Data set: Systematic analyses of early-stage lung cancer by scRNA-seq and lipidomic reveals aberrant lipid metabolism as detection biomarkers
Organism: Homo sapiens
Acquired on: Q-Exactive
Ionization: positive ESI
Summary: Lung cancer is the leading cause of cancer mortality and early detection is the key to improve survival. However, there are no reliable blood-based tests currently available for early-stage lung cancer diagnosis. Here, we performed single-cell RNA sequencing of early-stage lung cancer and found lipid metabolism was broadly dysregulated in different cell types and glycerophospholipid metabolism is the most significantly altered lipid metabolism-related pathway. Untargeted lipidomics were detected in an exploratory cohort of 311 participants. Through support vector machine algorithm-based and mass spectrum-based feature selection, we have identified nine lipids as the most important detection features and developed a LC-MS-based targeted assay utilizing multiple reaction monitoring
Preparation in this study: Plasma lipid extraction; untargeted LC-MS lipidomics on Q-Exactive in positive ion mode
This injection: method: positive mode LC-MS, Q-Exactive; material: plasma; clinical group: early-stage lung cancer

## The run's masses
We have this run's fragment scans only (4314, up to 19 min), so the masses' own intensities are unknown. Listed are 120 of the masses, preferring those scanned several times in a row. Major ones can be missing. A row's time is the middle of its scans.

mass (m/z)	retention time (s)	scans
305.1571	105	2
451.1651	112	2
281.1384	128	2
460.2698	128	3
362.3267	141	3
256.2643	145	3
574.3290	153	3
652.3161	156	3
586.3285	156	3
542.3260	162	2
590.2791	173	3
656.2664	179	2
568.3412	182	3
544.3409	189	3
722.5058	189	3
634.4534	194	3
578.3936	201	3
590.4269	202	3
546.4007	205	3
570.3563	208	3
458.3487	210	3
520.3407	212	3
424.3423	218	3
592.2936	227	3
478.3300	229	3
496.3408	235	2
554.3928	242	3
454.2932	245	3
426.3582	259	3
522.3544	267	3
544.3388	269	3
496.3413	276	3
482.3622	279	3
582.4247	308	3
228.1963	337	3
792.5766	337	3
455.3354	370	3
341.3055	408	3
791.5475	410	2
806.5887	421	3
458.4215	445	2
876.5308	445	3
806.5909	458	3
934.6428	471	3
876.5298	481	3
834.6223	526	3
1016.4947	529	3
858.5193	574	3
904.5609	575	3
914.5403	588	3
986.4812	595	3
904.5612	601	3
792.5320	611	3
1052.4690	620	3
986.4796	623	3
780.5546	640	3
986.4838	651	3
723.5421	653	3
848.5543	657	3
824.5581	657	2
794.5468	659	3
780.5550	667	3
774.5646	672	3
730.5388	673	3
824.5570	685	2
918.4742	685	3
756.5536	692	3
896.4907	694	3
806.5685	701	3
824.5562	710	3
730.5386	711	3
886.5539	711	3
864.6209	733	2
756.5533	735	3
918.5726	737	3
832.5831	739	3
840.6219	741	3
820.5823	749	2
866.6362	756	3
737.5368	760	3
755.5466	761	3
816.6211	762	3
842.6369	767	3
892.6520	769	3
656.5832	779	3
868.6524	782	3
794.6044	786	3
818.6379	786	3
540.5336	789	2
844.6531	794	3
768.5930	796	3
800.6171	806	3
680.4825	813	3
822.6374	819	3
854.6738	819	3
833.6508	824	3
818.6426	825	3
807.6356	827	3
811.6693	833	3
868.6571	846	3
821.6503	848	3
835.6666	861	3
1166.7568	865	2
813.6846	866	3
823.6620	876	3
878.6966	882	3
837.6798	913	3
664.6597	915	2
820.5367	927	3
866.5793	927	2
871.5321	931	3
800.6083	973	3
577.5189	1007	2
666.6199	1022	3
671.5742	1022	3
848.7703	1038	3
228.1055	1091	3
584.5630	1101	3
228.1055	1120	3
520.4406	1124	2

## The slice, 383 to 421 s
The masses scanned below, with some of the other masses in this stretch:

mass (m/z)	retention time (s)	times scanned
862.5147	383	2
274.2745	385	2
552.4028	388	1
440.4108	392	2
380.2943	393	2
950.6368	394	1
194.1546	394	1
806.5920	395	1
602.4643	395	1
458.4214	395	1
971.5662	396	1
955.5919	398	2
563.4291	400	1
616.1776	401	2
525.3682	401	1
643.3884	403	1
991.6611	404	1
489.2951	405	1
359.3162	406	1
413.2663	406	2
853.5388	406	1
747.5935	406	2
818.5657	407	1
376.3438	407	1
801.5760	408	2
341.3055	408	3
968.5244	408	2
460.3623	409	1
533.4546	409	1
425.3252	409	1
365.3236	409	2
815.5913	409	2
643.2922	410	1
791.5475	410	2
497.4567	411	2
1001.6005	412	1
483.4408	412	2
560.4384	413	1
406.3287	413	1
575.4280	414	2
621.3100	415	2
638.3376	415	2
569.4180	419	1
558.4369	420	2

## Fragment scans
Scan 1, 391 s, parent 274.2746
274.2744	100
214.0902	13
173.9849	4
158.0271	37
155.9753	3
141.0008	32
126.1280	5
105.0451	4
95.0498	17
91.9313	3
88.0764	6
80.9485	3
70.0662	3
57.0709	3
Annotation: The ion is C16H36NO2+.

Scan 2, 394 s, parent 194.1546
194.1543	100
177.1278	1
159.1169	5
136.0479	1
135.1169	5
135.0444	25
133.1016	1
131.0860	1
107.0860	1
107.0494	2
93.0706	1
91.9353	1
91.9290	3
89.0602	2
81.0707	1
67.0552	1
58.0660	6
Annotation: Likely formula C12H19NO ([M+H]+, ion C12H20NO+).

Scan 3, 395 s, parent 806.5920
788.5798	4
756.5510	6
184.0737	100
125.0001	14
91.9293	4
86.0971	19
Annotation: Tentatively the lipid PC 35:1;O2 (C43H84NO10P, [M+H]+).
Fragment ions: m/z 86.0971 C5H12N+; m/z 125.0001 C2H6O4P+; m/z 184.0737 C5H15NO4P+; m/z 788.5798 C43H83NO9P+ (loss of H2O)

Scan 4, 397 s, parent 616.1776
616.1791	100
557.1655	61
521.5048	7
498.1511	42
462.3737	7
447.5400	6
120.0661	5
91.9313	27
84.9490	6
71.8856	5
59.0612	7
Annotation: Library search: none. Formula: undetermined. By mass alone: 120.0661 C4H10NO3+, 59.0612 C2H7N2+.

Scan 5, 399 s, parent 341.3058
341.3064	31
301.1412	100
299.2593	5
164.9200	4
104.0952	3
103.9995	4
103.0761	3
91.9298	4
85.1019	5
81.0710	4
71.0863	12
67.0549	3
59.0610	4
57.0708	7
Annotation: The ion is C21H41O3+. Some main peaks are unassigned, so the spectrum may be mixed.

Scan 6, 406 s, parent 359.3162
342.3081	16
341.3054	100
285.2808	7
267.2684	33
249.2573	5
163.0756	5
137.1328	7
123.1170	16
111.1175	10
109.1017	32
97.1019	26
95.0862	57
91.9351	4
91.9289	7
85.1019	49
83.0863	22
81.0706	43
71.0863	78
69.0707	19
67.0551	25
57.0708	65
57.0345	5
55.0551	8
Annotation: [M+H]+ of MG 18:0, C21H42O4; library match, given at the level the spectrum supports. The spectrum gives chain length, not branching or attachment site.
Fragment ions: m/z 55.0551 C4H7+; m/z 57.0345 C3H5O+; m/z 57.0708 C4H9+; m/z 67.0551 C5H7+; m/z 69.0707 C5H9+; m/z 71.0863 C5H11+; m/z 81.0706 C6H9+; m/z 83.0863 C6H11+; m/z 85.1019 C6H13+; m/z 95.0862 C7H11+; m/z 97.1019 C7H13+; m/z 109.1017 C8H13+; m/z 111.1175 C8H15+; m/z 123.1170 C9H15+; m/z 137.1328 C10H17+; m/z 267.2684 C18H35O+ (loss of C3H8O3); m/z 285.2808 C18H37O2+ (loss of C3H6O2); m/z 341.3054 C21H41O3+ (loss of H2O)

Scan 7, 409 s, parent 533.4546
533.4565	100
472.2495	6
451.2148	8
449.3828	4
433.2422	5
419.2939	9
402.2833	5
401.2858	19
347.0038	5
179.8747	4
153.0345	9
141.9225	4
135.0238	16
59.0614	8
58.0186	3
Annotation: The ion is C32H62NaO4+. Another ion of the same compound would help confirm this.

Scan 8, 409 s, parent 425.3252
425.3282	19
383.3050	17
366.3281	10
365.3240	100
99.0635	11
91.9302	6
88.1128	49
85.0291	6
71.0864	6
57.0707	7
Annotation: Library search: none. Formula: undetermined. By mass alone: 88.1128 C5H14N+, 85.0291 C4H5O2+, 71.0864 C5H11+, 57.0707 C4H9+.

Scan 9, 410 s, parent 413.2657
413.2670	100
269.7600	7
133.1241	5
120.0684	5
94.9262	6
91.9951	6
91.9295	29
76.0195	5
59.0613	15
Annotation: The ion is C24H38NaO4+. A better scan would help confirm this.

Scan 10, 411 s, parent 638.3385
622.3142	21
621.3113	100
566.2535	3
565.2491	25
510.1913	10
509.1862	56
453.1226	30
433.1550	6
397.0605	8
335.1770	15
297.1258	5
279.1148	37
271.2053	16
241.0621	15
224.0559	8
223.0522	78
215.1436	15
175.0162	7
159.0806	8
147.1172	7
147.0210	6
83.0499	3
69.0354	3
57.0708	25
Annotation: [M+NH4]+ of C33H50O7P2; best candidate, uncertain: CC(C)(C)c1ccc(OP2OCC3(CO2)COP(=O)(Oc2ccc(C(C)(C)C)cc2C(C)(C)C)OC3)c(C(C)(C)C)c1.
Ranked candidates for C33H50O7P2 [M+NH4]+: CC(C)(C)c1ccc(OP2OCC3(CO2)COP(=O)(Oc2ccc(C(C)(C)C)cc2C(C)(C)C)OC3)c(C(C)(C)C)c1 0.55; not listed 0.45
Fragment ions: m/z 57.0708 C4H9+; m/z 147.0210 C5H8O3P+; m/z 147.1172 C11H15+; m/z 159.0806 C11H11O+; m/z 175.0162 C6H8O4P+; m/z 215.1436 C15H19O+; m/z 241.0621 C11H14O4P+; m/z 271.2053 C19H27O+; m/z 297.1258 C15H22O4P+; m/z 397.0605 C17H19O7P2+; m/z 433.1550 C19H31O7P2+; m/z 453.1226 C21H27O7P2+; m/z 509.1862 C25H35O7P2+; m/z 565.2491 C29H43O7P2+ (loss of C4H11N); m/z 621.3113 C33H51O7P2+ (loss of NH3)

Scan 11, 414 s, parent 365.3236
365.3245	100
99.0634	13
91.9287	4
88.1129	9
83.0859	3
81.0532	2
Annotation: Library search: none. Formula: undetermined. By mass alone: 88.1129 C5H14N+, 83.0859 C6H11+.

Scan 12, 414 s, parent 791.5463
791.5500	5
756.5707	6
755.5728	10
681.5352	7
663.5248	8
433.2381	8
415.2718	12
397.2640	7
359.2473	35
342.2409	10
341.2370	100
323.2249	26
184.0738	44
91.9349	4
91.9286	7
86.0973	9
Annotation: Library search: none. Formula: undetermined. Mass differences fit HCl to 755.5728. By mass alone: 86.0973 C5H12N+.

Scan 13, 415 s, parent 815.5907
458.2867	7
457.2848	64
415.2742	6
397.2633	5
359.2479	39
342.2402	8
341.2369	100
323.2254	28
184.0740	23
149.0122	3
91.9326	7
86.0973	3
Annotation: Best ion formula, uncertain: C44H84N2O9P+. Another ion of the same compound would help confirm this.
Fragment ions: m/z 184.0740 C5H15NO4P+

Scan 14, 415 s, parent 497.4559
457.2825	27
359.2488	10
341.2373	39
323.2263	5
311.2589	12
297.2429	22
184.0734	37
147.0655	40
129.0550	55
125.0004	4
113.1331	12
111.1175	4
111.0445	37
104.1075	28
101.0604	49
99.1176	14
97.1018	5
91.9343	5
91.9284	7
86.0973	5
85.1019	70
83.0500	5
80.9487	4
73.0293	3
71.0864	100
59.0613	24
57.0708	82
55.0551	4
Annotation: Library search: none. Formula: undetermined. By mass alone: 113.1331 C8H17+, 104.1075 C5H14NO+, 99.1176 C7H15+, 85.1019 C6H13+, 71.0864 C5H11+, 59.0613 C2H7N2+, 57.0708 C4H9+. Possible markers: 104.1075 (choline).

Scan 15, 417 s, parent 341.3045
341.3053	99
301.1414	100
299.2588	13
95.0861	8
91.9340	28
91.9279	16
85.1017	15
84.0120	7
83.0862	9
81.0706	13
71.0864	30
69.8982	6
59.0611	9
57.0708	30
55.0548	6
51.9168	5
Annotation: Appears at about the same time as scan 6, and together they fit one molecule, C21H42O4, as [M+H]+ there and [M+H-H2O]+ here. That would make the ion C21H41O3+.

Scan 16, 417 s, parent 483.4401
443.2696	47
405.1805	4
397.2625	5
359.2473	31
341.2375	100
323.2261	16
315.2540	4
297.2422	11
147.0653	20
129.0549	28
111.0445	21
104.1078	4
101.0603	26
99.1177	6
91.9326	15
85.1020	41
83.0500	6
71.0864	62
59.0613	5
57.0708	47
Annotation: Likely formula C30H58O4 ([M+H]+, ion C30H59O4+). Class: Fatty Acyls.
Ranked candidates for C30H58O4 [M+H]+: bis(10-methylundecyl) hexanedioate, CC(C)CCCCCCCCCOC(=O)CCCCC(=O)OCCCCCCCCCC(C)C 0.17; didodecyl hexanedioate, CCCCCCCCCCCCOC(=O)CCCCC(=O)OCCCCCCCCCCCC 0.15; bis(2-ethyldecyl) hexanedioate, CCCCCCCCC(CC)COC(=O)CCCCC(=O)OCC(CC)CCCCCCCC 0.05; bis(2-butyloctyl) hexanedioate, CCCCCCC(CCCC)COC(=O)CCCCC(=O)OCC(CCCC)CCCCCC 0.04; not listed 0.59
Fragment ions: m/z 57.0708 C4H9+; m/z 71.0864 C5H11+; m/z 83.0500 C5H7O+; m/z 85.1020 C6H13+; m/z 99.1177 C7H15+; m/z 101.0603 C5H9O2+; m/z 111.0445 C6H7O2+; m/z 129.0549 C6H9O3+; m/z 147.0653 C6H11O4+; m/z 297.2422 C18H33O3+; m/z 315.2540 C18H35O4+

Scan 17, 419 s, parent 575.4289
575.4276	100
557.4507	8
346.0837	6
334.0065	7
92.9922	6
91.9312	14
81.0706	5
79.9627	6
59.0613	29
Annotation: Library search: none. Formula: undetermined. By mass alone: 81.0706 C6H9+, 59.0613 C2H7N2+.

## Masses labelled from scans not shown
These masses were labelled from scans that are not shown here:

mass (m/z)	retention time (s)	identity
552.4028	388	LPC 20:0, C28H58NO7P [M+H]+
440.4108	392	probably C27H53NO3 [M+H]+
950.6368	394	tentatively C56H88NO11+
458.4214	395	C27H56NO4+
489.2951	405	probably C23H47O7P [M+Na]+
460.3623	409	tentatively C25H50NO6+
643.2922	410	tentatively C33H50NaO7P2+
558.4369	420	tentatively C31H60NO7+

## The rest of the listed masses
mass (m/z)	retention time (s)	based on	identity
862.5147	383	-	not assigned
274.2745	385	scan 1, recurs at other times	probably C16H36NO2+ (perhaps background, or a peak's tail)
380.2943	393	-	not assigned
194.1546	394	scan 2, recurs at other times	probably C12H19NO [M+H]+ (perhaps background, or a peak's tail)
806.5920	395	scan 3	tentatively PC 35:1;O2, C43H84NO10P [M+H]+
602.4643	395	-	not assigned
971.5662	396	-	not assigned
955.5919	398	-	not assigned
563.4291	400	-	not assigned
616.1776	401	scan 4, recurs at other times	not assigned (perhaps background, or a peak's tail)
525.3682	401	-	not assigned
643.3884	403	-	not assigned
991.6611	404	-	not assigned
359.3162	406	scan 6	putatively MG 18:0, C21H42O4 [M+H]+
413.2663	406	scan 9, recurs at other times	probably C24H38NaO4+ (perhaps background, or a peak's tail)
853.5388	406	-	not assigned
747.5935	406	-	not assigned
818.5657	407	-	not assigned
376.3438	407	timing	probably [M+NH4]+ of the molecule that gives 359.3162 (putatively MG 18:0)
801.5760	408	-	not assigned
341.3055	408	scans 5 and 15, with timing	probably [M+H-H2O]+ of the molecule that gives 359.3162 (putatively MG 18:0)
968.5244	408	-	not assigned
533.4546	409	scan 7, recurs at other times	probably C32H62NaO4+ (perhaps background, or a peak's tail)
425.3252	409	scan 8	not assigned
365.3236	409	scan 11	not assigned
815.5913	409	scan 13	tentatively C44H84N2O9P+
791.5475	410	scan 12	not assigned
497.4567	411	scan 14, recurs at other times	not assigned (perhaps background, or a peak's tail)
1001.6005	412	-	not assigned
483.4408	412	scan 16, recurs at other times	probably C30H58O4 [M+H]+ (perhaps background, or a peak's tail)
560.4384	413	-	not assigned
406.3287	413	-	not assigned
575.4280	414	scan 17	not assigned
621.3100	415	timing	probably [M+H]+ of the molecule that gives 638.3376 (C33H50O7P2), usually a lab contaminant
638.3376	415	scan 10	tentatively CC(C)(C)c1ccc(OP2OCC3(CO2)COP(=O)(Oc2ccc(C(C)(C)C)cc2C(C)(C)C)OC3)c(C(C)(C)C)c1, C33H50O7P2 [M+NH4]+, usually a lab contaminant
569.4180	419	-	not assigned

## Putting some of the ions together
- At 406 s, 3 masses probably come from one molecule, putatively MG 18:0 (C21H42O4): 359.3162 [M+H]+, 376.3438 [M+NH4]+ and 341.3055 [M+H-H2O]+.
- At 415 s, 2 masses probably come from one molecule, tentatively CC(C)(C)c1ccc(OP2OCC3(CO2)COP(=O)(Oc2ccc(C(C)(C)C)cc2C(C)(C)C)OC3)c(C(C)(C)C)c1 (C33H50O7P2), usually a lab contaminant: 638.3376 [M+NH4]+ and 621.3100 [M+H]+.